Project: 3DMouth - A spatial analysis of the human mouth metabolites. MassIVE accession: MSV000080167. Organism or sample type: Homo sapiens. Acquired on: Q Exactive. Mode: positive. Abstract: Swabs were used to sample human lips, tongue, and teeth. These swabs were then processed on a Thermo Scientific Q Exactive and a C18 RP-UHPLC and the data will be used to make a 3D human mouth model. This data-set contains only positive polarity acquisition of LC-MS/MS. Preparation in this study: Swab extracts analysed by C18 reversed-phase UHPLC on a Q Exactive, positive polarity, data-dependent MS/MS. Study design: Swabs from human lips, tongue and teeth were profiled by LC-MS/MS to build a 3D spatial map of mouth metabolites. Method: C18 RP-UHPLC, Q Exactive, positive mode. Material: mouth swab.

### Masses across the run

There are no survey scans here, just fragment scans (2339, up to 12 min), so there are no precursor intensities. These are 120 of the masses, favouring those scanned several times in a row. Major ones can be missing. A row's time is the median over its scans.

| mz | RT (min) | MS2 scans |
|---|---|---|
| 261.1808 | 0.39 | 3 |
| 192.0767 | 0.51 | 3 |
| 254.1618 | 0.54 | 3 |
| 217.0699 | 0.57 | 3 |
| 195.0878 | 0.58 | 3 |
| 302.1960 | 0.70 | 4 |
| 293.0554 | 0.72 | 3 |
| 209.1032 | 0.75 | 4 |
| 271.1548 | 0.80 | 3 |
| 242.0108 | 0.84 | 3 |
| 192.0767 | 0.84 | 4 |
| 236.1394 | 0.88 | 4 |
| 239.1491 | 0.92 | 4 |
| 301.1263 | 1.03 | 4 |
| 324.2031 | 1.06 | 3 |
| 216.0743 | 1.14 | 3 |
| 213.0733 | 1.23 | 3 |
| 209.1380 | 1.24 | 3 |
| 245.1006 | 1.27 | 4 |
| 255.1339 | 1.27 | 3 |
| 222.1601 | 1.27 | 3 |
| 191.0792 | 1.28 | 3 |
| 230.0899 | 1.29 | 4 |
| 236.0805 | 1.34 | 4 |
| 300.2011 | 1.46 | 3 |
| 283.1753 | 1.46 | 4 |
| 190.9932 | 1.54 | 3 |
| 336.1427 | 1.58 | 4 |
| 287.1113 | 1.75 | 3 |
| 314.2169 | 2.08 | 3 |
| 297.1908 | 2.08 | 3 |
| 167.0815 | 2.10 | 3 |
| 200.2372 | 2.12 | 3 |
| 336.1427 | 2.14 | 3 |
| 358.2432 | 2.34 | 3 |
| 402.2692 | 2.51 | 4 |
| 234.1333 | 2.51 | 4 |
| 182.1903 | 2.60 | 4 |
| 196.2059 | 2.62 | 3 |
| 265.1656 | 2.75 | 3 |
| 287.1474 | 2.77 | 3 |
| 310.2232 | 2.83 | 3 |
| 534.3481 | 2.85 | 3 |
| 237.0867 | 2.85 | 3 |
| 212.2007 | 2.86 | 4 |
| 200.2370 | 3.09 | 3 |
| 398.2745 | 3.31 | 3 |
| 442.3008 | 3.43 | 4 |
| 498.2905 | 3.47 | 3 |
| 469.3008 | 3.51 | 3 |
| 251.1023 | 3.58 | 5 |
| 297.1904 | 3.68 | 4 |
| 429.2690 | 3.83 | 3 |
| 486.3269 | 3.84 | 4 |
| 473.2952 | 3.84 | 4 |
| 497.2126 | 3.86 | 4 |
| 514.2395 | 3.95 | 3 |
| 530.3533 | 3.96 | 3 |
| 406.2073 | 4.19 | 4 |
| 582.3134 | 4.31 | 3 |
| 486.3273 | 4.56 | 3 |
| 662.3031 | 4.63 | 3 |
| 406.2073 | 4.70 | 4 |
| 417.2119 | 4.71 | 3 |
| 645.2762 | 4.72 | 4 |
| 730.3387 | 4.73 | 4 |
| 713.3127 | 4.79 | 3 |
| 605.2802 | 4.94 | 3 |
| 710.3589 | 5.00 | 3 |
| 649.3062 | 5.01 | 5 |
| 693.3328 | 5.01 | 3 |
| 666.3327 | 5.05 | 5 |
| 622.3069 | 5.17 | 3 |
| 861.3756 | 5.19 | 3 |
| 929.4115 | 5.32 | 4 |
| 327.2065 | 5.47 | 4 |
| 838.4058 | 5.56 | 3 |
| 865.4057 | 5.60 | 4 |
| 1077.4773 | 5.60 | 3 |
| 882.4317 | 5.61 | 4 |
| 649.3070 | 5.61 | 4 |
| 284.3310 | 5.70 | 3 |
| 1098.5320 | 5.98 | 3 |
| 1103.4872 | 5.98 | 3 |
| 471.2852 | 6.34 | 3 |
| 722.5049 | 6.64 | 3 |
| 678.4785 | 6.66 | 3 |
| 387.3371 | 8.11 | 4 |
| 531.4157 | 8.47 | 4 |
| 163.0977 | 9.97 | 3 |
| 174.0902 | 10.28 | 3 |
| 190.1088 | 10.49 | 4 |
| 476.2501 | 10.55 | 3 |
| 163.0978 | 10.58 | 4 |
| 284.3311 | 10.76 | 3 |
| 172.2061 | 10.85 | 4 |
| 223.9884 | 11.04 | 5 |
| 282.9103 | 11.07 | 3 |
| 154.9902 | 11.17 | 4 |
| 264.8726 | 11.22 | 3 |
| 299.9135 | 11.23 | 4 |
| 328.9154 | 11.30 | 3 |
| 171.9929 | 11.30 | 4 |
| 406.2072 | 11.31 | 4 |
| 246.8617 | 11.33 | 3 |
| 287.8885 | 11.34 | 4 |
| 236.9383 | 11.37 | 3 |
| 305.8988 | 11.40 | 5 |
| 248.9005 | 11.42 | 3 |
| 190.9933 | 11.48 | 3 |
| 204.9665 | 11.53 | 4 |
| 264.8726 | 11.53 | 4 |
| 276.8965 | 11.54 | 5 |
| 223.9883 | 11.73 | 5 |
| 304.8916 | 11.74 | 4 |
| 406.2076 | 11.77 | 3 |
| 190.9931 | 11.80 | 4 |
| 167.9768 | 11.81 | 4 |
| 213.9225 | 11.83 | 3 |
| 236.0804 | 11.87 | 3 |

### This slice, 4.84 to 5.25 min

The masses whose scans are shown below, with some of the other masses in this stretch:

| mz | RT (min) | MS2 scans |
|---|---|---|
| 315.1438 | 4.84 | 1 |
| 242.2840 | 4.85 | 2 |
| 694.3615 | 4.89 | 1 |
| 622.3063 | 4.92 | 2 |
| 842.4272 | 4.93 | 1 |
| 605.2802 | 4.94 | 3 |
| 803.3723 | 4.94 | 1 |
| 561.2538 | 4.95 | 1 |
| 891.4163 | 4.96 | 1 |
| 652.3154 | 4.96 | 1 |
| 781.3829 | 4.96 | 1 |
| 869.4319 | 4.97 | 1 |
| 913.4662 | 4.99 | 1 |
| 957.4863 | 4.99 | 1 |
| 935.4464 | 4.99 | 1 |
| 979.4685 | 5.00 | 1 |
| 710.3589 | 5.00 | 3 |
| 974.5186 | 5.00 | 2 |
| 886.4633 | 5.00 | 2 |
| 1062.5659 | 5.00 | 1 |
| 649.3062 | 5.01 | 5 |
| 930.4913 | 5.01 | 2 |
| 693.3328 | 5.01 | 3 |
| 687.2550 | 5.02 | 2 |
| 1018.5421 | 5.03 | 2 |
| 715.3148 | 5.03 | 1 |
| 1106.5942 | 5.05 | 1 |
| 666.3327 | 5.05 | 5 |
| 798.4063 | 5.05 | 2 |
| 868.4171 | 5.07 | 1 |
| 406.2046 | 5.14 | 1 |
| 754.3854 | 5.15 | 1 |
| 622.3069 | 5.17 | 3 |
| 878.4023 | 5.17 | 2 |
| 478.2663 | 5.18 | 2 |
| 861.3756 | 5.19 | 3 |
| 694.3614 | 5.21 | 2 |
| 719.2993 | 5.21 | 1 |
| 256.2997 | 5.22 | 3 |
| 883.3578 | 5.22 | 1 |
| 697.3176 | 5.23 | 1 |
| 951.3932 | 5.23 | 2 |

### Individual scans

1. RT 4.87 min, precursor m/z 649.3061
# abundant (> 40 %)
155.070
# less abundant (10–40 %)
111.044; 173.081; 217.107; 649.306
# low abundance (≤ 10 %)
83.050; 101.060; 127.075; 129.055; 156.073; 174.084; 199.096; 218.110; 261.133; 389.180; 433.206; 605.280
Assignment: Best ion formula, uncertain: C30H49O15+. (p = 0.66).
Fragment ions:
83.050 C5H7O+
111.044 C6H7O2+
127.075 C7H11O2+
173.081 C8H13O4+
217.107 C10H17O5+
649.306 C30H49O15+ (precursor)
Ranked candidates for C30H48O15 [M+H]+:
O=C1CCCCC(=O)OCCOCCOC(=O)CCCCC(=O)OCCOCCOC(=O)CCCCC(=O)OCCOCCO1 (in silico): 22%
not listed: 78%

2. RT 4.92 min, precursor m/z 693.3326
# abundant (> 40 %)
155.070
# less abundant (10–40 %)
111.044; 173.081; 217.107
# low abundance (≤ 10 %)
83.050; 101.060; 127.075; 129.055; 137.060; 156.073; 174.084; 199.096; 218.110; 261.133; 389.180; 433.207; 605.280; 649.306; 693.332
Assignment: Ion C32H53O16+, likely [M+H]+ of C32H52O16; structure open. (p = 0.77).
Fragment ions:
83.050 C5H7O+
111.044 C6H7O2+
127.075 C7H11O2+
173.081 C8H13O4+
217.107 C10H17O5+
261.133 C12H21O6+
433.207 C20H33O10+
649.306 C30H49O15+ (C2H4O lost)
693.332 C32H53O16+ (precursor)

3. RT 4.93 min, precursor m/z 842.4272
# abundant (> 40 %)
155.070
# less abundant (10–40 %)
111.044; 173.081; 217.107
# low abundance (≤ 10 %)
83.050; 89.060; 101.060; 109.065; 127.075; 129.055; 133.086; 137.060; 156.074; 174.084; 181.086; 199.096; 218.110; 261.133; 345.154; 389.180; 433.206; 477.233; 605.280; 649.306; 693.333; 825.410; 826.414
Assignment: Best ion formula, uncertain: C36H60N9O14+. This spectrum alone may not be enough to confirm it. (p = 0.57).
Fragment ions:
83.050 C5H7O+
89.060 C4H9O2+
111.044 C6H7O2+
127.075 C7H11O2+
129.055 C6H9O3+
137.060 C8H9O2+
825.410 C36H57N8O14+ (NH3 lost)

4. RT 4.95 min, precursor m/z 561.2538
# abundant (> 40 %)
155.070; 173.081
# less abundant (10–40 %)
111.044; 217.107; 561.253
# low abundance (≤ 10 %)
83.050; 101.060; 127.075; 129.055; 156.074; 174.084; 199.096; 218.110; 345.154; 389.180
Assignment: Best ion formula, uncertain: C26H41O13+. Another ion of the same compound would help confirm this. (p = 0.54).
Fragment ions:
83.050 C5H7O+
101.060 C5H9O2+
111.044 C6H7O2+
127.075 C7H11O2+
129.055 C6H9O3+
173.081 C8H13O4+
217.107 C10H17O5+
345.154 C16H25O8+
389.180 C18H29O9+ (C8H12O4 lost)
561.253 C26H41O13+ (precursor)

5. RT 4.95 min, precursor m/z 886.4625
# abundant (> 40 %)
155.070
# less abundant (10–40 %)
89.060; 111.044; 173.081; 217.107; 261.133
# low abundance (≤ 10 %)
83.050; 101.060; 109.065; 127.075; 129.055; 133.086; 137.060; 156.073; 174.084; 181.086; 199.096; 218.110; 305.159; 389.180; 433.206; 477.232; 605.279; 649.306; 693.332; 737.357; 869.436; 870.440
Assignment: Best ion formula, uncertain: C40H72NO20+. (p = 0.84).
Fragment ions:
83.050 C5H7O+
89.060 C4H9O2+
111.044 C6H7O2+
127.075 C7H11O2+
129.055 C6H9O3+
137.060 C8H9O2+
173.081 C8H13O4+
199.096 C10H15O4+
217.107 C10H17O5+
261.133 C12H21O6+
389.180 C18H29O9+
869.436 C40H69O20+ (NH3 lost)

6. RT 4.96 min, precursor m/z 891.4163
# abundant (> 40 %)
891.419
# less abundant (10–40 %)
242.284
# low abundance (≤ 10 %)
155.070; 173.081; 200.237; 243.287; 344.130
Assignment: Best ion formula, uncertain: C40H68NaO20+. Another ion of the same compound would help confirm this.

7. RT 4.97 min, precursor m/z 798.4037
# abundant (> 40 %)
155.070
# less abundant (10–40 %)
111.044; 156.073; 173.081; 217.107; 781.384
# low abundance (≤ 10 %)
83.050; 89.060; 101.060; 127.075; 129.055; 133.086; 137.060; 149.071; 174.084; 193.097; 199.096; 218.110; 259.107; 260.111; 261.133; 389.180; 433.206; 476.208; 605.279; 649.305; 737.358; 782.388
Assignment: Neutral losses: NH3 to 781.384. Low-mass fragments fit 89.060 C4H9O2+.

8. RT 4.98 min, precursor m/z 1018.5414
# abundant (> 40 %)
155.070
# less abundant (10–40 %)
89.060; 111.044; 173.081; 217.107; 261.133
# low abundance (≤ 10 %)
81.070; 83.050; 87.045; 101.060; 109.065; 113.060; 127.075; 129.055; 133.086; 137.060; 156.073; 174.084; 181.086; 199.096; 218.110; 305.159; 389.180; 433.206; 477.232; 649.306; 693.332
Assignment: Best ion formula, uncertain: C46H84NO23+. (p = 0.58).
Fragment ions:
83.050 C5H7O+
89.060 C4H9O2+
109.065 C7H9O+
111.044 C6H7O2+
127.075 C7H11O2+
129.055 C6H9O3+
137.060 C8H9O2+
173.081 C8H13O4+
181.086 C10H13O3+
199.096 C10H15O4+
217.107 C10H17O5+
261.133 C12H21O6+

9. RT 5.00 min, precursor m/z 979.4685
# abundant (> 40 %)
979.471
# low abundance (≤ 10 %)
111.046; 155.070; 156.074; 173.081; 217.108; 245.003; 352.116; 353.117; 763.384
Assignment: Best ion formula, uncertain: C44H76NaO22+. Another ion of the same compound would help confirm this. (p = 0.79).
Fragment ions:
111.046 C6H7O2+
173.081 C8H13O4+
763.384 C36H59O17+
979.471 C44H76NaO22+ (precursor)

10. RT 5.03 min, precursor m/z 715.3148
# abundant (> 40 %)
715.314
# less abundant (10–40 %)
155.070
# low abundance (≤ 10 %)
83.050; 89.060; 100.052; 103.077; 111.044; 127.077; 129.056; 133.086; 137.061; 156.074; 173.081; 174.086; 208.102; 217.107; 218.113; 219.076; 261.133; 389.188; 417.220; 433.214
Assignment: Elutes with scan 2, and together they fit one molecule, C32H52O16, as [M+H]+ there and [M+Na]+ here. That would make the ion C32H52NaO16+.
Fragment ions:
83.050 C5H7O+
89.060 C4H9O2+
103.077 C5H11O2+
111.044 C6H7O2+
127.077 C7H11O2+
129.056 C6H9O3+
137.061 C8H9O2+
715.314 C32H52NaO16+ (precursor)

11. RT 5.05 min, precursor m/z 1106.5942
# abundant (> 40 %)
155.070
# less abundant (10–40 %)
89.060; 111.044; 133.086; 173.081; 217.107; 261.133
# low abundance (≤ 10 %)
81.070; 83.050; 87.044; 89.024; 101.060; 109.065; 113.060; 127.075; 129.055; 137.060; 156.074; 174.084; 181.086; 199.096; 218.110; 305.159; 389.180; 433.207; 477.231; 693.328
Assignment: Ion C50H92NO25+, likely [M+NH4]+ of C50H88O25; structure open. (p = 0.77).
Fragment ions:
83.050 C5H7O+
89.060 C4H9O2+
111.044 C6H7O2+
127.075 C7H11O2+
129.055 C6H9O3+
137.060 C8H9O2+
173.081 C8H13O4+
181.086 C10H13O3+
199.096 C10H15O4+
217.107 C10H17O5+
261.133 C12H21O6+

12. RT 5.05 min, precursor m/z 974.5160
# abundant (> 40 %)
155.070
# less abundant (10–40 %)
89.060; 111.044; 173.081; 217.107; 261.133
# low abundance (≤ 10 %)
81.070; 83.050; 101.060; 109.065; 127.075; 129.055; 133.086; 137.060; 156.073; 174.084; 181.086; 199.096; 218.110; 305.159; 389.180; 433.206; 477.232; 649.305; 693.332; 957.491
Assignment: Best ion formula, uncertain: C44H80NO22+. (p = 0.85).
Fragment ions:
83.050 C5H7O+
89.060 C4H9O2+
111.044 C6H7O2+
127.075 C7H11O2+
129.055 C6H9O3+
137.060 C8H9O2+
173.081 C8H13O4+
181.086 C10H13O3+
199.096 C10H15O4+
217.107 C10H17O5+
261.133 C12H21O6+
389.180 C18H29O9+

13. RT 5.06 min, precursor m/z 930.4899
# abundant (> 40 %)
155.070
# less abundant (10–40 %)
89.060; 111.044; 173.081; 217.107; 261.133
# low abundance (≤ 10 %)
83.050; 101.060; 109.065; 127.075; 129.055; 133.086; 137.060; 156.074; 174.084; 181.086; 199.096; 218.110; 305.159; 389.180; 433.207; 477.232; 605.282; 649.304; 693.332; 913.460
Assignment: Best ion formula, uncertain: C42H76NO21+. (p = 0.58).
Fragment ions:
83.050 C5H7O+
89.060 C4H9O2+
111.044 C6H7O2+
129.055 C6H9O3+
137.060 C8H9O2+
173.081 C8H13O4+
199.096 C10H15O4+
217.107 C10H17O5+
261.133 C12H21O6+
389.180 C18H29O9+

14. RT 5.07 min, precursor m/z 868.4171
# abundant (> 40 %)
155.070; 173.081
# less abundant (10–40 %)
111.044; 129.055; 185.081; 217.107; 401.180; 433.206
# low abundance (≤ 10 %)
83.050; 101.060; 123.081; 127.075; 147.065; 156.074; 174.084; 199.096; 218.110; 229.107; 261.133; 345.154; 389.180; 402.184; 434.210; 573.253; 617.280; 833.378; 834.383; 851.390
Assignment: Best ion formula, uncertain: C39H66NO20+. (p = 0.85).
Fragment ions:
83.050 C5H7O+
101.060 C5H9O2+
111.044 C6H7O2+
129.055 C6H9O3+
173.081 C8H13O4+
185.081 C9H13O4+
199.096 C10H15O4+
217.107 C10H17O5+
229.107 C11H17O5+
261.133 C12H21O6+
617.280 C29H45O14+
833.378 C39H61O19+ (H2O + NH3 lost)
834.383 C38H60NO19+
851.390 C39H63O20+ (NH3 lost)

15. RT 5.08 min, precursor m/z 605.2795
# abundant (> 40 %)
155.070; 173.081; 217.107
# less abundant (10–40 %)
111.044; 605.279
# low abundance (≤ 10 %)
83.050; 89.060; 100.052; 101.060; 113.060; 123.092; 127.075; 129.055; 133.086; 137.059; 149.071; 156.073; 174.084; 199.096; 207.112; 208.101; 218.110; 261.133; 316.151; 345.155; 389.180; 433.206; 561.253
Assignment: Ion C28H45O14+, likely [M+H]+ of C28H44O14; structure open. (p = 0.71).
Fragment ions:
83.050 C5H7O+
89.060 C4H9O2+
111.044 C6H7O2+
127.075 C7H11O2+
129.055 C6H9O3+
173.081 C8H13O4+
199.096 C10H15O4+
217.107 C10H17O5+
389.180 C18H29O9+
433.206 C20H33O10+ (C8H12O4 lost)
605.279 C28H45O14+ (precursor)

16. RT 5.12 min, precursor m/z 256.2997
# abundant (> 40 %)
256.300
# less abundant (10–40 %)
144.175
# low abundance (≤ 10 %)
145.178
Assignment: Composition C17H38N+; not identified further. (p = 1.00). Likely class: Organonitrogen compounds.
Fragment ions:
144.175 C9H22N+ (C8H16 lost)
256.300 C17H38N+ (precursor)

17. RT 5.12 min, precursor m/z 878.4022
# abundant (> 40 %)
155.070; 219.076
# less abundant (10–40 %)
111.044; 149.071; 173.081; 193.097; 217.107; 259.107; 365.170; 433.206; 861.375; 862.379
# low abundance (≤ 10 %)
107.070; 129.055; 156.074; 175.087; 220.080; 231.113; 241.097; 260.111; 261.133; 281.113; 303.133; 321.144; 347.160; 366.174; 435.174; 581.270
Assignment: Best ion formula, uncertain: C41H60N5O16+. (p = 0.58).
Fragment ions:
107.070 C4H11O3+
111.044 C6H7O2+
129.055 C6H9O3+
149.071 C8H9N2O+
193.097 C10H13N2O2+
219.076 C11H11N2O3+
231.113 C13H15N2O2+
241.097 C14H13N2O2+
259.107 C14H15N2O3+
861.375 C41H57N4O16+ (NH3 lost)
862.379 C40H56N5O16+ (CH4 lost)

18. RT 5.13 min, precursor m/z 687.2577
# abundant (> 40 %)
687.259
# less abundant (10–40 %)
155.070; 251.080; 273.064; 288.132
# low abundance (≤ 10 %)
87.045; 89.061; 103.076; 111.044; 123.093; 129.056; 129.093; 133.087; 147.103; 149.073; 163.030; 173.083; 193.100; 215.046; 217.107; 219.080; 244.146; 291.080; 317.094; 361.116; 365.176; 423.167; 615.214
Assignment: Ion C30H48KO15+, likely [M+K]+ of C30H48O15; structure open. Another ion of the same compound would help confirm this. (p = 0.78).
Fragment ions:
87.045 C4H7O2+
89.061 C4H9O2+
103.076 C5H11O2+
111.044 C6H7O2+
129.056 C6H9O3+
129.093 C7H13O2+
147.103 C7H15O3+
149.073 C8H14K+
173.083 C8H13O4+
215.046 C11H12KO2+
217.107 C10H17O5+
361.116 C15H21O10+
687.259 C30H48KO15+ (precursor)

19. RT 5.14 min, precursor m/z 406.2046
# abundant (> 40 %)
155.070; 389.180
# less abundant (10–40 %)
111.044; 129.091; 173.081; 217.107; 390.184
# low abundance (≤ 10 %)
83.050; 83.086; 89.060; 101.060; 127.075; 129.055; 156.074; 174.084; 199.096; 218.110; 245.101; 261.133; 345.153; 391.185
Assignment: Tentatively 1,4,7,14,17-pentaoxacyclotricosane-8,13,18,23-tetrone, O=C1CCCCC(=O)OCCOC(=O)CCCCC(=O)OCCOCCO1 or a related isomer (C18H28O9, [M+NH4]+). (p = 0.51).
Fragment ions:
83.050 C5H7O+
111.044 C6H7O2+
127.075 C7H11O2+
129.055 C6H9O3+
129.091 C7H13O2+
173.081 C8H13O4+
217.107 C10H17O5+ (C8H15NO4 lost)
261.133 C12H21O6+ (C6H11NO3 lost)
345.153 C16H25O8+ (C2H7NO lost)
389.180 C18H29O9+ (NH3 lost)
Ranked candidates for C18H28O9 [M+NH4]+:
1,4,7,14,17-pentaoxacyclotricosane-8,13,18,23-tetrone, O=C1CCCCC(=O)OCCOC(=O)CCCCC(=O)OCCOCCO1: 36%
not listed: 64%

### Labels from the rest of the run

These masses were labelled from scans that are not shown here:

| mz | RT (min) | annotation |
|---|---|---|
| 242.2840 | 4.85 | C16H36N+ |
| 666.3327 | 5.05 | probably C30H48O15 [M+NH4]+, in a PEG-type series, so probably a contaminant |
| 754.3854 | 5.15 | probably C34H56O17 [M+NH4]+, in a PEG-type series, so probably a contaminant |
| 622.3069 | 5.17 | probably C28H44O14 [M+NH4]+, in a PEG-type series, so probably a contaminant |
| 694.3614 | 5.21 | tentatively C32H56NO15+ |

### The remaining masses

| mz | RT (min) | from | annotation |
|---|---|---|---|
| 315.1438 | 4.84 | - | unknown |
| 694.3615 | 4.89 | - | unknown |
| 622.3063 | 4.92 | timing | probably [M+NH4]+ of the molecule that gives 605.2802 (C28H44O14) |
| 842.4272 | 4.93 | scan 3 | tentatively C36H60N9O14+ |
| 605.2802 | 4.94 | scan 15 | probably C28H44O14 [M+H]+ |
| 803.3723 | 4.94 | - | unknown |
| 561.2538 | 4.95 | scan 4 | tentatively C26H41O13+ |
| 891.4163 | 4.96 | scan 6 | tentatively C40H68NaO20+, in a PEG-type series, so probably a contaminant |
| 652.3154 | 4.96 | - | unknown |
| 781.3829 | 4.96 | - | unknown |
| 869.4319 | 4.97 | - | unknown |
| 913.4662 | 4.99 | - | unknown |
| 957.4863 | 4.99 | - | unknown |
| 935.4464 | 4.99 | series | probably an ethoxylated polymer, in a series 44.026 Da apart in neutral mass |
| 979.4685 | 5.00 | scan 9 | tentatively C44H76NaO22+, in a PEG-type series, so probably a contaminant |
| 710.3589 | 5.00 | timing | probably [M+NH4]+ of the molecule that gives 693.3328 (C32H52O16) |
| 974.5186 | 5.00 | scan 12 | tentatively C44H80NO22+, in a PEG-type series, so probably a contaminant |
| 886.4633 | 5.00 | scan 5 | tentatively C40H72NO20+, in a PEG-type series, so probably a contaminant |
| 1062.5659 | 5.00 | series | probably an ethoxylated polymer, in a series 44.026 Da apart in neutral mass |
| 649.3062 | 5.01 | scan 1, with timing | probably [M+H]+ of the molecule that gives 666.3327 (C30H48O15), in a PEG-type series, so probably a contaminant |
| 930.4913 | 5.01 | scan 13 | tentatively C42H76NO21+, in a PEG-type series, so probably a contaminant |
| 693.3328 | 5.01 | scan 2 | probably C32H52O16 [M+H]+ |
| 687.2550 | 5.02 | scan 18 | probably C30H48O15 [M+K]+ |
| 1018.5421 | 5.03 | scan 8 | tentatively C46H84NO23+, in a PEG-type series, so probably a contaminant |
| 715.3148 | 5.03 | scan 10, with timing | probably [M+Na]+ of the molecule that gives 693.3328 (C32H52O16) |
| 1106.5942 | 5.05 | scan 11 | probably C50H88O25 [M+NH4]+, in a PEG-type series, so probably a contaminant |
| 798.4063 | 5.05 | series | probably an ethoxylated polymer, in a series 44.026 Da apart in neutral mass |
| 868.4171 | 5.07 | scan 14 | tentatively C39H66NO20+ |
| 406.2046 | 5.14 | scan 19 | tentatively 1,4,7,14,17-pentaoxacyclotricosane-8,13,18,23-tetrone or an isomer, C18H28O9 [M+NH4]+, usually a lab contaminant |
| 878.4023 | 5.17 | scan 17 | tentatively C41H60N5O16+ |
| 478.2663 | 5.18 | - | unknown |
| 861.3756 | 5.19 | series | probably an ethoxylated polymer, in a series 44.026 Da apart in neutral mass |
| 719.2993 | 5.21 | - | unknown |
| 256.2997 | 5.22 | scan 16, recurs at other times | C17H38N+ (perhaps background, or a peak's tail) |
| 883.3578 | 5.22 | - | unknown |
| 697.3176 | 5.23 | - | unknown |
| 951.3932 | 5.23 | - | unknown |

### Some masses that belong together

- At 4.94 min, 2 masses probably come from one molecule, C28H44O14: 605.2802 [M+H]+ and 622.3063 [M+NH4]+.
- At 5.01 min, 3 masses probably come from one molecule, C32H52O16: 693.3328 [M+H]+, 715.3148 [M+Na]+ and 710.3589 [M+NH4]+.
- At 5.05 min, 2 masses probably come from one molecule, C30H48O15, in a PEG-type series, so probably a contaminant: 666.3327 [M+NH4]+ and 649.3062 [M+H]+.